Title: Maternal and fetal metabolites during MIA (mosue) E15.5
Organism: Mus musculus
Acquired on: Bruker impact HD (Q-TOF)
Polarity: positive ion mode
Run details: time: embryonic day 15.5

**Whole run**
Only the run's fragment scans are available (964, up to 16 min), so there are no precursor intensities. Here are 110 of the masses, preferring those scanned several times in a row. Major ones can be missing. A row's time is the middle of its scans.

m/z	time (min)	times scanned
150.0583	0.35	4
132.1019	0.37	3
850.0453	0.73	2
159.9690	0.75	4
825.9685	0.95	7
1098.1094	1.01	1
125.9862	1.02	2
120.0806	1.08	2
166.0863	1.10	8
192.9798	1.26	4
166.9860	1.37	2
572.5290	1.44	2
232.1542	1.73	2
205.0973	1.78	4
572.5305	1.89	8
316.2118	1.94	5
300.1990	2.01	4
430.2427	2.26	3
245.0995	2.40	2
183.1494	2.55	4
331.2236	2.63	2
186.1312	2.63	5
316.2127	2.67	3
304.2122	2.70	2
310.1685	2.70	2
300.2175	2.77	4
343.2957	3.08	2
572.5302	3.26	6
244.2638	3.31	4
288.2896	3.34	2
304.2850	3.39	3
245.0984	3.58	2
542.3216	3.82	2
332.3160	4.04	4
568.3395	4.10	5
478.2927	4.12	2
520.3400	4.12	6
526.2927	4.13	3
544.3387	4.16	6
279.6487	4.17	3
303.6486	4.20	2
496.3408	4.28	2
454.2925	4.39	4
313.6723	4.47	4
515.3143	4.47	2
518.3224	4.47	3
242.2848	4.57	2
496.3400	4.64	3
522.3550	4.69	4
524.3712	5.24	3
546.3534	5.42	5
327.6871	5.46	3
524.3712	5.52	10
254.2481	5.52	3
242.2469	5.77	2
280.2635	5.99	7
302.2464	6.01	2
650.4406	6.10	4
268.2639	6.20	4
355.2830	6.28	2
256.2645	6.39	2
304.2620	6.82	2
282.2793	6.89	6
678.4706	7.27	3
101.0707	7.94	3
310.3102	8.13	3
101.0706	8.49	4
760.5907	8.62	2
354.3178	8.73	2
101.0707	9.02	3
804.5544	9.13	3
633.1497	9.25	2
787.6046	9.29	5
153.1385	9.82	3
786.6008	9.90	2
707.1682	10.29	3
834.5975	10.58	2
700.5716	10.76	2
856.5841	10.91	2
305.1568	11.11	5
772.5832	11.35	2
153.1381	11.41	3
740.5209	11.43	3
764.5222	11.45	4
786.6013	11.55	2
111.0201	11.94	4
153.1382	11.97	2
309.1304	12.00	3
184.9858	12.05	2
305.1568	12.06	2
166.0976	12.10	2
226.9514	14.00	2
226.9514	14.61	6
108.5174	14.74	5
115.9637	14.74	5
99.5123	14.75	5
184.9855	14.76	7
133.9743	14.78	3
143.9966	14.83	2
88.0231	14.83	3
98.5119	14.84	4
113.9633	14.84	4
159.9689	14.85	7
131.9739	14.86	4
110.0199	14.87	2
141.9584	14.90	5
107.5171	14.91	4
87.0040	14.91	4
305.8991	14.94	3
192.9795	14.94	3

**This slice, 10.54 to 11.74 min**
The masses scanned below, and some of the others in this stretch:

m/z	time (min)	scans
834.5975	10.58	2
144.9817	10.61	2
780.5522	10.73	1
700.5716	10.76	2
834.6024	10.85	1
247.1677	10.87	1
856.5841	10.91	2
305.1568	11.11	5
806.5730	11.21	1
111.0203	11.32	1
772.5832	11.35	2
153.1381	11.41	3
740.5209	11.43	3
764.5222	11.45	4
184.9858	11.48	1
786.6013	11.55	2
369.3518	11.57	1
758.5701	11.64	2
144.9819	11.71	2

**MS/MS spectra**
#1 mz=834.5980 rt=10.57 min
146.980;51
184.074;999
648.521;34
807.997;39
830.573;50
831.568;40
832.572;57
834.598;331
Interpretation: C48H85NO8P+; most likely C48H84NO8P as [M+H]+. No structure assigned. Class: Glycerophospholipids.
Peaks:
- 834.598 = precursor
- 184.074 = C5H15NO4P+

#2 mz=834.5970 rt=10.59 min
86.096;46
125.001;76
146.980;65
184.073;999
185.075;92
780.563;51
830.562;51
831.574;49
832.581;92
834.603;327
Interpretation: Lipid PC 40:6 (C48H84NO8P, [M+H]+); chains and positions are not fixed.
Peaks:
- 834.603 = precursor
- 780.563 = C48H79NO5P+
- 184.073 = C5H15NO4P+
- 86.096 = C5H12N+

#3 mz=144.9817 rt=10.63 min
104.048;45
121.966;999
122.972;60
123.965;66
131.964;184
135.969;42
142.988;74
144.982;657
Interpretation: Reads as inorganic or metal-containing ion.

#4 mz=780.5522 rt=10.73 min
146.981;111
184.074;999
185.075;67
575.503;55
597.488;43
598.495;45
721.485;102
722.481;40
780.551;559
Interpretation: The ion is C42H80NNaO8P+. Class: Glycerophospholipids. This ion alone may not settle the call.
Peaks:
- 780.551 = precursor
- 597.488 = C39H65O4+
- 146.981 = C2H5NaO4P+

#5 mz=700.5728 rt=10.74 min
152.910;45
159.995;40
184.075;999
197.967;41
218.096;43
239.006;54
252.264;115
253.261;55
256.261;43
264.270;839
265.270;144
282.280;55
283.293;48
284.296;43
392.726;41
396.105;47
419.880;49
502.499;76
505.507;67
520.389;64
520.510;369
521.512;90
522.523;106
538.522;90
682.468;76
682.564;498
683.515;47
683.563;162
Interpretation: The fragments point to hexosylceramide: HexCer 18:1;O2/16:0, C40H77NO8, [M+H]+.
Peaks:
- 522.523 = C34H68NO2+
- 502.499 = C34H64NO+
- 282.280 = C18H36NO+
- 256.261 = C16H34NO+
- 218.096 = C16H12N+

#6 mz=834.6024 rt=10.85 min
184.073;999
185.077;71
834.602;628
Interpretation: phosphatidylcholine; PC 40:6; C48H84NO8P; [M+H]+. Only the total of carbons and double bonds is known.
Peaks:
- 834.602 = precursor
- 184.073 = C5H15NO4P+

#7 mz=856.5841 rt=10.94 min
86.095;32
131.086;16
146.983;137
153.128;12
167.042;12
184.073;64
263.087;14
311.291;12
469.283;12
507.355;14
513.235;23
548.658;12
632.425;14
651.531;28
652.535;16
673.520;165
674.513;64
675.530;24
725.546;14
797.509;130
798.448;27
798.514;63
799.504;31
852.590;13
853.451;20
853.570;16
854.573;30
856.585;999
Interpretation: Appears at about the same time as scan 6, and together they fit one molecule, C48H84NO8P, as [M+H]+ there and [M+Na]+ here. Tentatively the lipid PC 40:6 (C48H84NO8P, [M+Na]+).
Peaks:
- 856.585 = precursor
- 799.504 = C44H75NNaO8P+•
- 797.509 = C45H75NaO8P+
- 673.520 = C45H69O4+
- 652.535 = C37H76NNaO4P+
- 513.235 = C27H39NaO6P+
- 311.291 = C20H39O2+
- 146.983 = C4H4O4P+
- 131.086 = C10H11+
- 86.095 = C5H12N+

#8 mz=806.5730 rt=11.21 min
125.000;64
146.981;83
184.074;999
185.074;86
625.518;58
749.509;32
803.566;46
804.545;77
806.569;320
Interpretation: C46H81NO8P+; most likely C46H80NO8P as [M+H]+. No structure assigned. Class: Glycerophospholipids.
Peaks:
- 806.569 = precursor
- 125.000 = C2H6O4P+

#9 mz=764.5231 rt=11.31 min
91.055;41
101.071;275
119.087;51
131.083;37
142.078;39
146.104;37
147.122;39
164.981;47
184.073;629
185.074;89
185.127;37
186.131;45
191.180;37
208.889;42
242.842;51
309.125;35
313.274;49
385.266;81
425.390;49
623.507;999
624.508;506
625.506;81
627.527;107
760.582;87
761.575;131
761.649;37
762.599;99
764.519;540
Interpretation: The ion is C43H75NO8P+.

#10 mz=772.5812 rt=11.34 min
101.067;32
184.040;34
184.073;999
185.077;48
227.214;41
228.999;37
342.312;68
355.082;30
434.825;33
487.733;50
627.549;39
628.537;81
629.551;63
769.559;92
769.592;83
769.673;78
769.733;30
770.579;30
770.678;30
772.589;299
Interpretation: Ion formula probably C43H83NO8P+. Class: Glycerophospholipids.
Peaks:
- 772.589 = precursor
- 629.551 = C41H73O4+
- 628.537 = C37H75NO4P+
- 342.312 = C24H40N+
- 184.073 = C5H15NO4P+

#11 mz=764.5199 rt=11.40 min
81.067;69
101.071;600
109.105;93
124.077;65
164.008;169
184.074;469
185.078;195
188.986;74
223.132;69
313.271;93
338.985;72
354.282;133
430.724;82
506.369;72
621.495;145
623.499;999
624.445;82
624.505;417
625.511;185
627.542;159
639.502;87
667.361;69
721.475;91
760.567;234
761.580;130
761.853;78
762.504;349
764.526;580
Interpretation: Precursor loses C2H8NO4P to 623.499. Formula: undetermined. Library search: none.

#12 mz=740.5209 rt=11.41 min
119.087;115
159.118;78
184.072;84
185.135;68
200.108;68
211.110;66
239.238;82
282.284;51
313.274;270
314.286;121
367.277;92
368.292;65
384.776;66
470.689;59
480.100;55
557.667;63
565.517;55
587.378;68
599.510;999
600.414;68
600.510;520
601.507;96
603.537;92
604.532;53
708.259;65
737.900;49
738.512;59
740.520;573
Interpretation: The ion is C41H75NO8P+.

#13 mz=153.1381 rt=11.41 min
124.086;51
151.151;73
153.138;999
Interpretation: Ion formula probably C9H17N2+. A better scan would help confirm this.

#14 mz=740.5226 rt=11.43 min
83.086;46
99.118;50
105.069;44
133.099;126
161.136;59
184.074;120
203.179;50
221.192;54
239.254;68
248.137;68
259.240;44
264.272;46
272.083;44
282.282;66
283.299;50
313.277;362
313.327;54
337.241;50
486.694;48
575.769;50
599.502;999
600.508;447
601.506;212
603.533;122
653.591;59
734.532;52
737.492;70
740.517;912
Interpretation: The ion is C41H75NO8P+. Class: Glycerophospholipids.
Peaks:
- 740.517 = precursor
- 603.533 = C39H71O4+
- 599.502 = C39H67O4+
- 283.299 = C19H39O+
- 259.240 = C19H31+
- 203.179 = C15H23+
- 105.069 = C8H9+
- 83.086 = C6H11+

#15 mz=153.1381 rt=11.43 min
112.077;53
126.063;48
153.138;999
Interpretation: Ion formula probably C9H17N2+. A better scan would help confirm this.

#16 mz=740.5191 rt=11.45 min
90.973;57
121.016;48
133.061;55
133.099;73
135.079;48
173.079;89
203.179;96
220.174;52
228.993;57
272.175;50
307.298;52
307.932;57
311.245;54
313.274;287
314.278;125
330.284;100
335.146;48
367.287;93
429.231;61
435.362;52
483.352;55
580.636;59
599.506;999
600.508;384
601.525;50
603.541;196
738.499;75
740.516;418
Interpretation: Fragments are those of a phosphatidylethanolamine. Mass fits PE 36:4, C41H74NO8P, as [M+H]+.
Peaks:
- 740.516 = precursor
- 313.274 = C19H37O3+
- 307.298 = C21H39O+
- 203.179 = C15H23+
- 173.079 = C8H13O4+
- 135.079 = C9H11O+

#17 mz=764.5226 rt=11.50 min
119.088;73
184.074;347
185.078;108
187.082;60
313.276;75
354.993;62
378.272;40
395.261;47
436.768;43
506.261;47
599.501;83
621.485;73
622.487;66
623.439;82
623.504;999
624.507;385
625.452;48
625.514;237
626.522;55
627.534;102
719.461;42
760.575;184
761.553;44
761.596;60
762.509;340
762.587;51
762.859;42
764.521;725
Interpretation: Ion formula probably C43H75NO8P+.
Peaks:
- 764.521 = precursor
- 719.461 = C41H68O8P+
- 627.534 = C41H71O4+
- 625.514 = C41H69O4+
- 623.504 = C41H67O4+
- 623.439 = C36H64O6P+
- 599.501 = C39H67O4+
- 506.261 = C27H41NO6P+

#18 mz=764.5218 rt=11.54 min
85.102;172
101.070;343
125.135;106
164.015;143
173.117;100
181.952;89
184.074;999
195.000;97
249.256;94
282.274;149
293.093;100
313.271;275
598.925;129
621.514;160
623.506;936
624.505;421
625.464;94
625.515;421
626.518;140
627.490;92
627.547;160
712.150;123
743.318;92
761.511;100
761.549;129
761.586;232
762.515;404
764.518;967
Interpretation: Ion formula probably C43H75NO8P+.

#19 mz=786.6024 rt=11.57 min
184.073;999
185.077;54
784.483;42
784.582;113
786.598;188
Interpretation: [M+H]+ of PC 36:2, C44H84NO8P (rule-based lipid annotation).
Peaks:
- 786.598 = precursor
- 184.073 = C5H15NO4P+

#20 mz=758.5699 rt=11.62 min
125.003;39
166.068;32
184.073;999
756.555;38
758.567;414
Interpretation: phosphatidylcholine; PC 34:2; C42H80NO8P; [M+H]+.
Peaks:
- 758.567 = precursor
- 184.073 = C5H15NO4P+

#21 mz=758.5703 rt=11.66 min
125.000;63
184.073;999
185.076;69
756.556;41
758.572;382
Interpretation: phosphatidylcholine; PC 34:2; C42H80NO8P; [M+H]+.
Peaks:
- 758.572 = precursor
- 184.073 = C5H15NO4P+
- 125.000 = C2H6O4P+

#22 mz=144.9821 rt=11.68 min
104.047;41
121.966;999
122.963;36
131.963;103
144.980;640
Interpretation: Reads as inorganic or metal-containing ion.

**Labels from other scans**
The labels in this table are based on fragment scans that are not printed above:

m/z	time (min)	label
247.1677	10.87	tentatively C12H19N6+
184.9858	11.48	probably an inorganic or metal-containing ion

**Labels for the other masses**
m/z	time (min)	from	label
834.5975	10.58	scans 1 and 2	PC 40:6, C48H84NO8P [M+H]+
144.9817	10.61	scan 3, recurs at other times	probably an inorganic or metal-containing ion (perhaps background, or a peak's tail)
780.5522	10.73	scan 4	probably C42H80NNaO8P+
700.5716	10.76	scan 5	HexCer 18:1;O2/16:0, C40H77NO8 [M+H]+
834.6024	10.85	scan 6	PC 40:6, C48H84NO8P [M+H]+
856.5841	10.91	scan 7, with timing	probably [M+Na]+ of the molecule that gives 834.6024 (PC 40:6)
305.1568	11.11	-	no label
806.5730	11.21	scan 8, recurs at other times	probably C46H80NO8P [M+H]+ (perhaps background, or a peak's tail)
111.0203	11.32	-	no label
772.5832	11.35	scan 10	tentatively C43H83NO8P+
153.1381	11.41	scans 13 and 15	tentatively C9H17N2+
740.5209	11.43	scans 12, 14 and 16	PE 36:4, C41H74NO8P [M+H]+
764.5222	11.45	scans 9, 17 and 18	probably C43H75NO8P+
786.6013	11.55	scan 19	PC 36:2, C44H84NO8P [M+H]+
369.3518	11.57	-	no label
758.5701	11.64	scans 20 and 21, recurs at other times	PC 34:2, C42H80NO8P [M+H]+ (perhaps background, or a peak's tail)
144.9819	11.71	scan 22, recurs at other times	probably an inorganic or metal-containing ion (perhaps background, or a peak's tail)

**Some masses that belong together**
- At 10.85 min, 2 masses probably come from one molecule, PC 40:6 (C48H84NO8P): 834.6024 [M+H]+ and 856.5841 [M+Na]+.